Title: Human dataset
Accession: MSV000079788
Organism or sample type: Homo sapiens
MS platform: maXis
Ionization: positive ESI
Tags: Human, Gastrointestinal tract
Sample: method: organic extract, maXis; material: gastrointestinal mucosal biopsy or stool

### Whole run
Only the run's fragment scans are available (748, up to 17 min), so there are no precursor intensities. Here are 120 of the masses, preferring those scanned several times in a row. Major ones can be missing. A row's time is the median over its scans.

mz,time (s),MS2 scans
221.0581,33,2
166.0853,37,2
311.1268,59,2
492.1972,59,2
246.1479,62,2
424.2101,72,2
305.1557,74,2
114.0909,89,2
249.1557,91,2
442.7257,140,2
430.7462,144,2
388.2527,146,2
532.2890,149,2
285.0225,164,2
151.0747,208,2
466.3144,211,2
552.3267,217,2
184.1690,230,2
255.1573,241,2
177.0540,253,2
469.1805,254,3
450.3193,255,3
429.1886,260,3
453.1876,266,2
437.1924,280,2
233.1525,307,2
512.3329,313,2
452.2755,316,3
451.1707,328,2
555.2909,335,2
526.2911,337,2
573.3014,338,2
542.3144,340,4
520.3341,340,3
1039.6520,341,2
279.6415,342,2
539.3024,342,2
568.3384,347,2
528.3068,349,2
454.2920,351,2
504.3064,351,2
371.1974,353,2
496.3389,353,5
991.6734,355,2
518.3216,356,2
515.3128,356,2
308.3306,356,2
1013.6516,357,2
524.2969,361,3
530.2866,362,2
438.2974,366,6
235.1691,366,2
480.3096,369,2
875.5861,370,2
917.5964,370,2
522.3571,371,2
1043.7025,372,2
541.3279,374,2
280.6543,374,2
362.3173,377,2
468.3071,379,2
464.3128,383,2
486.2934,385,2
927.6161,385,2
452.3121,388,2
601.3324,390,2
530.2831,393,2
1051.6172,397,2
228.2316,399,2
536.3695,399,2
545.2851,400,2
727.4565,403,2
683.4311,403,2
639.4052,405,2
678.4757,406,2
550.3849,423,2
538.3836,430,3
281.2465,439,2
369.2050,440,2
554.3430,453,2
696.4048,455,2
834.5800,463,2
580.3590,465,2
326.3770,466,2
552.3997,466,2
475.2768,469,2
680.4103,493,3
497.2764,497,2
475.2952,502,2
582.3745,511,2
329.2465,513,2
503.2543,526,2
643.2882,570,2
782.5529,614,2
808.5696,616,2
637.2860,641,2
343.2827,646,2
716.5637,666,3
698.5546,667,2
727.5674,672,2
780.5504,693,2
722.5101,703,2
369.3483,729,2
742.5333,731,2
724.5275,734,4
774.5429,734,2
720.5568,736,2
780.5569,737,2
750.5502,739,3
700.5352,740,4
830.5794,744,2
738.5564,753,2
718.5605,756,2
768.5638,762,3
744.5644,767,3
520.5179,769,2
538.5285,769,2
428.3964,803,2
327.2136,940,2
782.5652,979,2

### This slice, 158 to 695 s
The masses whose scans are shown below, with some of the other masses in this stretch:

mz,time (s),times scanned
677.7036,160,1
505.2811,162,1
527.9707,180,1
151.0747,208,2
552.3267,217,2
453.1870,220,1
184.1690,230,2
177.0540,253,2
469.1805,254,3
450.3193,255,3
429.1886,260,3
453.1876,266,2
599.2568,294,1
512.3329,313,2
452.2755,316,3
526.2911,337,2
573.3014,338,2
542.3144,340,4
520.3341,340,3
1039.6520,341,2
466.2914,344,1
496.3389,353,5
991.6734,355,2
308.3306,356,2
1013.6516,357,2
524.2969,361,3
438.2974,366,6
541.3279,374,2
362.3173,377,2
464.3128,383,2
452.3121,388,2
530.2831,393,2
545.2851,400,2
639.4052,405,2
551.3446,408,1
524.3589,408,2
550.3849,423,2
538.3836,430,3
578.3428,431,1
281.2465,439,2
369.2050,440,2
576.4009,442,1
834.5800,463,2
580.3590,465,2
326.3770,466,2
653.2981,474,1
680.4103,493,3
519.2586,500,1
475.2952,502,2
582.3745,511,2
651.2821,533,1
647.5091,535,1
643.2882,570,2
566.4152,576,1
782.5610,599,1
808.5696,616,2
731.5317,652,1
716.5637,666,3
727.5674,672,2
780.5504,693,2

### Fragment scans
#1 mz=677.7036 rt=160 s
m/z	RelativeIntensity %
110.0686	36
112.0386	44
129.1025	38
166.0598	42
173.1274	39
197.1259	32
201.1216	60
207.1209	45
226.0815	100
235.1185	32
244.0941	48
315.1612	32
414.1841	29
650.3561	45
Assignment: Low-mass fragments fit 112.0386 C5H6NO2+.

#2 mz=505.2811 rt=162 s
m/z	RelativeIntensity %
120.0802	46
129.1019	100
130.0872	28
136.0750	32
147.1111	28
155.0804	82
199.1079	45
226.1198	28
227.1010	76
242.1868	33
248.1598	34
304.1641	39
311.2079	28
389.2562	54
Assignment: Low-mass fragments fit 147.1111 C6H15N2O2+, 136.0750 C8H10NO+, 129.1019 C6H13N2O+, 120.0802 C8H10N+. Commonly read as 136.0750 (tyrosine immonium), 120.0802 (phenylalanine immonium), though other structures fit.

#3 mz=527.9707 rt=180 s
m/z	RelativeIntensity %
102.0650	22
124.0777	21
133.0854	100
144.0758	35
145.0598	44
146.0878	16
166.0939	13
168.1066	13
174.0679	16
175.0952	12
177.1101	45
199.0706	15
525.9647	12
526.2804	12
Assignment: Low-mass fragments fit 145.0598 C5H9N2O3+, 144.0758 C5H10N3O2+, 133.0854 C6H13O3+, 102.0650 C3H8N3O+. Commonly read as 133.0854 (polyethylene glycol unit), though other structures fit.

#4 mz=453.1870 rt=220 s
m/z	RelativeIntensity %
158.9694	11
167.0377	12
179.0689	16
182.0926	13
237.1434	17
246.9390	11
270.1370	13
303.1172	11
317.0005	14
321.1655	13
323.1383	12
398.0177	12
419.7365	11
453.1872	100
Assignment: Ion formula probably C24H30NaO7+.

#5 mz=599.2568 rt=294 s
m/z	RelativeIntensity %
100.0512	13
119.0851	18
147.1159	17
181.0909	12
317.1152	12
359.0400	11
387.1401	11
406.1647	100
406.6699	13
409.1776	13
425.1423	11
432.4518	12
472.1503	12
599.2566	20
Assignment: Low-mass fragments fit 147.1159 C11H15+, 119.0851 C9H11+.

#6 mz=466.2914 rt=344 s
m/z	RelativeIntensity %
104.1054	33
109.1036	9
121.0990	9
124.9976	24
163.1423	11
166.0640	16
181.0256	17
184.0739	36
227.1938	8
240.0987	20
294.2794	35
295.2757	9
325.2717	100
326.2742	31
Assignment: The ion is C22H45NO7P+. (p = 1.00). Likely class: Glycerophospholipids.
Peaks: 104.1054 C5H14NO+; 166.0640 C12H8N+; 181.0256 C5H10O5P+; 240.0987 C8H19NO5P+; 325.2717 C20H37O3+

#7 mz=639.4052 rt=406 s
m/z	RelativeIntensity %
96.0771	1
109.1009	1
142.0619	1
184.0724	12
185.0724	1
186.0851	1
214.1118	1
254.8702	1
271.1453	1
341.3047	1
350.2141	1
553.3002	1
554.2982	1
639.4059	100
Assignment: Low-mass fragments fit 109.1009 C8H13+.

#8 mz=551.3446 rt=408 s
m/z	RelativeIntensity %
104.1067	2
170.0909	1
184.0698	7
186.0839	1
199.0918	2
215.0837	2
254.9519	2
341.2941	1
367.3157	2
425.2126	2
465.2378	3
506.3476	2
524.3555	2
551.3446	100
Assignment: Low-mass fragments fit 170.0909 C7H12N3O2+, 104.1067 C5H14NO+. Commonly read as 104.1067 (choline), though other structures fit.

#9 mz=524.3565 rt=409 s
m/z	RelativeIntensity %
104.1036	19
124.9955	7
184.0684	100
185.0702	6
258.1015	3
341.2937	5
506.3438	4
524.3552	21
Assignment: Ion formula probably C27H51NNaO7+. Another ion of the same compound would help confirm this. Some main peaks are unassigned, so the spectrum may be mixed.

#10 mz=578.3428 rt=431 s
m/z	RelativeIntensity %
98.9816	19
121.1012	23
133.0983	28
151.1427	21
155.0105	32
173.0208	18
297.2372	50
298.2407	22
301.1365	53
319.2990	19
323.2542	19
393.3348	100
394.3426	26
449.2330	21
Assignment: Ion formula probably C28H53NO9P+.

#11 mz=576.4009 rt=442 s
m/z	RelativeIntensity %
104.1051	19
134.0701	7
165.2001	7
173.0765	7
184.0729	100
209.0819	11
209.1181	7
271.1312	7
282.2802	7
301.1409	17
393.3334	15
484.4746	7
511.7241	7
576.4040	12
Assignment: Level 3: LPC 22:2 | C30H58NO7P | [M+H]+. The chain is known only by its carbons and double bonds.
Peaks: 209.0819 C14H11NO+•; 271.1312 C17H19O3+; 301.1409 C18H21O4+; 393.3334 C25H45O3+; 576.4040 C30H59NO7P+ precursor

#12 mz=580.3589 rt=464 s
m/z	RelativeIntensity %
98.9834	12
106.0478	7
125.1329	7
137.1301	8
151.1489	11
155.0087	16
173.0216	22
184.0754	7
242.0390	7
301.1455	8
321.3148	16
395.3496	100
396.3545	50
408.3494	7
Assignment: The ion is C28H55NO9P+. (p = 0.99). Likely class: Glycerophospholipids.
Peaks: 98.9834 H4O4P+; 155.0087 C3H8O5P+; 321.3148 C22H41O+; 395.3496 C25H47O3+

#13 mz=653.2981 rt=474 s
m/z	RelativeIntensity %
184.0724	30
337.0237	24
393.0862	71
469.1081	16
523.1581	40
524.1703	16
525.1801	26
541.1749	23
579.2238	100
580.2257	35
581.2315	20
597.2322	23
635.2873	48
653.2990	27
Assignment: C36H43F2N2O7+ fits the precursor's mass; [M+H]+ of C36H42F2N2O7. Structure not assigned.
Peaks: 469.1081 C25H19F2O7+; 524.1703 C28H26F2N2O6+•; 525.1801 C28H27F2N2O6+; 541.1749 C28H27F2N2O7+; 579.2238 C32H33F2N2O6+ loss of C4H10O; 581.2315 C33H35F2O7+ loss of C3H8N2; 635.2873 C36H41F2N2O6+ loss of H2O; 653.2990 C36H43F2N2O7+ precursor

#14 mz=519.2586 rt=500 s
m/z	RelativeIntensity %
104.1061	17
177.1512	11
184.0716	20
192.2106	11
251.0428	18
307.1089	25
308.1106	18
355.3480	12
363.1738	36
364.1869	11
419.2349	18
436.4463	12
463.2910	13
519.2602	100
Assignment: Low-mass fragments fit 104.1061 C5H14NO+. Commonly read as 104.1061 (choline), though other structures fit.

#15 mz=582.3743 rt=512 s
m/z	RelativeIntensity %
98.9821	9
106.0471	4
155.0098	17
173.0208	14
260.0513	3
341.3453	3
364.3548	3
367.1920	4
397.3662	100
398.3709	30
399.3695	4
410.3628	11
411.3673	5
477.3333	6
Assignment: The ion is C28H57NO9P+. (p = 0.99). Likely class: Glycerophospholipids.
Peaks: 155.0098 C3H8O5P+; 173.0208 C3H10O6P+; 397.3662 C25H49O3+; 477.3333 C25H50O6P+

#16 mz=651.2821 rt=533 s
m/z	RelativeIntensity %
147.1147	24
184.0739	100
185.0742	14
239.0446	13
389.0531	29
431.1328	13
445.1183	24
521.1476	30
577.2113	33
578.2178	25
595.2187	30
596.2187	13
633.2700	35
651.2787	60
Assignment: Formula C35H35FN8O4 ([M+H]+), rings plus double bonds: 22. No structure assigned.
Peaks: 185.0742 C13H10F+; 445.1183 C26H14FN6O+; 521.1476 C27H18FN8O3+; 577.2113 C33H28FN5O4+•; 578.2178 C33H29FN5O4+ loss of C2H7N3; 595.2187 C31H28FN8O4+ loss of C4H8; 633.2700 C35H34FN8O3+ loss of H2O; 651.2787 C35H36FN8O4+ precursor

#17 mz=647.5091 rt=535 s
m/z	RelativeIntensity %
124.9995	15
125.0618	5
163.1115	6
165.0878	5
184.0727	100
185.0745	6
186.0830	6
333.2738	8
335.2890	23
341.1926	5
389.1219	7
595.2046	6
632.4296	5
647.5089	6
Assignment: Lipid: SM 30:1;O2 (C35H71N2O6P, [M+H]+).
Peaks: 124.9995 C2H6O4P+; 163.1115 C11H15O+; 647.5089 C35H72N2O6P+ precursor

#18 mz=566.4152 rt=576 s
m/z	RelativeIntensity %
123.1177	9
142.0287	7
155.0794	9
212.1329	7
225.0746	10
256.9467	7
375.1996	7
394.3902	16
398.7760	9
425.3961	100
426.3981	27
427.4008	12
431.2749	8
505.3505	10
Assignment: [M+H]+ of LPE 24:0, C29H60NO7P (rule-based lipid annotation).
Peaks: 425.3961 C27H53O3+

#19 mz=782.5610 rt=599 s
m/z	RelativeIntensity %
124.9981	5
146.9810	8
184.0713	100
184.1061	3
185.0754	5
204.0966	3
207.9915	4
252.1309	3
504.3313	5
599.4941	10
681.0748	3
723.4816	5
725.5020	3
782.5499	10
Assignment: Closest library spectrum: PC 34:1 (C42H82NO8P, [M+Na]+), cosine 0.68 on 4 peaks; too weak to name it.

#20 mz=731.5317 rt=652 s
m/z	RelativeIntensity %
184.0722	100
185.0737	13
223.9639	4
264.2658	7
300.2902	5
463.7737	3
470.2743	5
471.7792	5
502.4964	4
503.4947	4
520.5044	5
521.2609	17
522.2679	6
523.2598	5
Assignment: Likely formula C39H72NO8P ([M+NH4]+, ion C39H76N2O8P+). (p = 0.76). Likely class: Glycerophospholipids.
Peaks: 264.2658 C18H34N+; 502.4964 C34H64NO+; 520.5044 C34H66NO2+

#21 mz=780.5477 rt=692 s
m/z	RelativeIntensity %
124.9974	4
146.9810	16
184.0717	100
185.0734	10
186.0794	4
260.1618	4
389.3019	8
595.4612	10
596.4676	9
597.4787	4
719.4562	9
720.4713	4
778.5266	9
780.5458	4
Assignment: Likely formula C44H78NO8P ([M+H]+, ion C44H79NO8P+). (p = 0.92). Likely class: Glycerophospholipids.
Peaks: 389.3019 C25H41O3+; 780.5458 C44H79NO8P+ precursor

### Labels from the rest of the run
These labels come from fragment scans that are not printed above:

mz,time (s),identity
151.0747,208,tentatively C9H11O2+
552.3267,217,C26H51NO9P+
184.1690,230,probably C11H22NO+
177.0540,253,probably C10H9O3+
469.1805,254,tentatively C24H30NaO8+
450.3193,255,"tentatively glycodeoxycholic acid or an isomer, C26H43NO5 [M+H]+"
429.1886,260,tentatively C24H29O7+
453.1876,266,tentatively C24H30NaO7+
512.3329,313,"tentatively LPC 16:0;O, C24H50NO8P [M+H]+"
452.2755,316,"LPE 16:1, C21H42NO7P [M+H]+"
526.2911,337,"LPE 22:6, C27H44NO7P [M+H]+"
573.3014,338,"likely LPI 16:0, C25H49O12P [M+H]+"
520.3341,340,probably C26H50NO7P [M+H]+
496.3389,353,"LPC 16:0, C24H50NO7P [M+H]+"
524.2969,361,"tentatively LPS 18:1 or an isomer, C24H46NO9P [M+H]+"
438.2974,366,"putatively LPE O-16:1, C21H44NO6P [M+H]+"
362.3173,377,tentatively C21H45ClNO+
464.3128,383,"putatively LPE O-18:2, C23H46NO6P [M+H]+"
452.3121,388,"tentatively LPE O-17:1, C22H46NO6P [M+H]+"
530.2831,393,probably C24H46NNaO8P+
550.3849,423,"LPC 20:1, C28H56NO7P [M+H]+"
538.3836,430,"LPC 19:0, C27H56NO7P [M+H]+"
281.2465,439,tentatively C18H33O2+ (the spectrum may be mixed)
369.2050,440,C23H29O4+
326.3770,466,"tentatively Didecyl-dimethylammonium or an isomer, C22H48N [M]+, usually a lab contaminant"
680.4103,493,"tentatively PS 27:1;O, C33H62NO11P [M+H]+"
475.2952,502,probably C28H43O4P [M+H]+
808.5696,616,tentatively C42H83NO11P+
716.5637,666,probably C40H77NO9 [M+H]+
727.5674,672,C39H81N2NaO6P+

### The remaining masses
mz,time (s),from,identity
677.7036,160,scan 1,unassigned
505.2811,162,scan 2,unassigned
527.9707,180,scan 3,unassigned
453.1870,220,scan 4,tentatively C24H30NaO7+
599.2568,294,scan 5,unassigned
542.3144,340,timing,probably [M+Na]+ of the molecule that gives 520.3341 (C26H50NO7P)
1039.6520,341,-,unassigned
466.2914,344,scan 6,C22H45NO7P+
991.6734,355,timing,probably [2M+H]+ of the molecule that gives 496.3389 (LPC 16:0)
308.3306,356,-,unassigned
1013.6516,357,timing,probably [2M+Na]+ of the molecule that gives 496.3389 (LPC 16:0)
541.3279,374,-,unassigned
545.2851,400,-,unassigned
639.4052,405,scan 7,unassigned
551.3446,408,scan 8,unassigned
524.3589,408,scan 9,tentatively C27H51NNaO7+ (the spectrum may be mixed)
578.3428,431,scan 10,tentatively C28H53NO9P+
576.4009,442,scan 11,"LPC 22:2, C30H58NO7P [M+H]+"
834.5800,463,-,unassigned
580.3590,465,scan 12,C28H55NO9P+
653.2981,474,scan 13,probably C36H42F2N2O7 [M+H]+
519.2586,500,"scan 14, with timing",probably [M+2Na-H]+ of the molecule that gives 475.2952 (C28H43O4P)
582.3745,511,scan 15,C28H57NO9P+
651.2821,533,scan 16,probably C35H35FN8O4 [M+H]+
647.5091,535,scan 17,"SM 30:1;O2, C35H71N2O6P [M+H]+"
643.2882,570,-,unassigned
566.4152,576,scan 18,"LPE 24:0, C29H60NO7P [M+H]+"
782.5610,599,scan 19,unassigned
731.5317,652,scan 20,probably C39H72NO8P [M+NH4]+
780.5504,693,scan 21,probably C44H78NO8P [M+H]+

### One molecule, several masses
- At 340 s, 2 masses probably come from one molecule, C26H50NO7P: 520.3341 [M+H]+ and 542.3144 [M+Na]+.
- At 353 s, 3 masses probably come from one molecule, LPC 16:0 (C24H50NO7P): 496.3389 [M+H]+, 991.6734 [2M+H]+ and 1013.6516 [2M+Na]+.
- At 502 s, 2 masses probably come from one molecule, C28H43O4P: 475.2952 [M+H]+ and 519.2586 [M+2Na-H]+.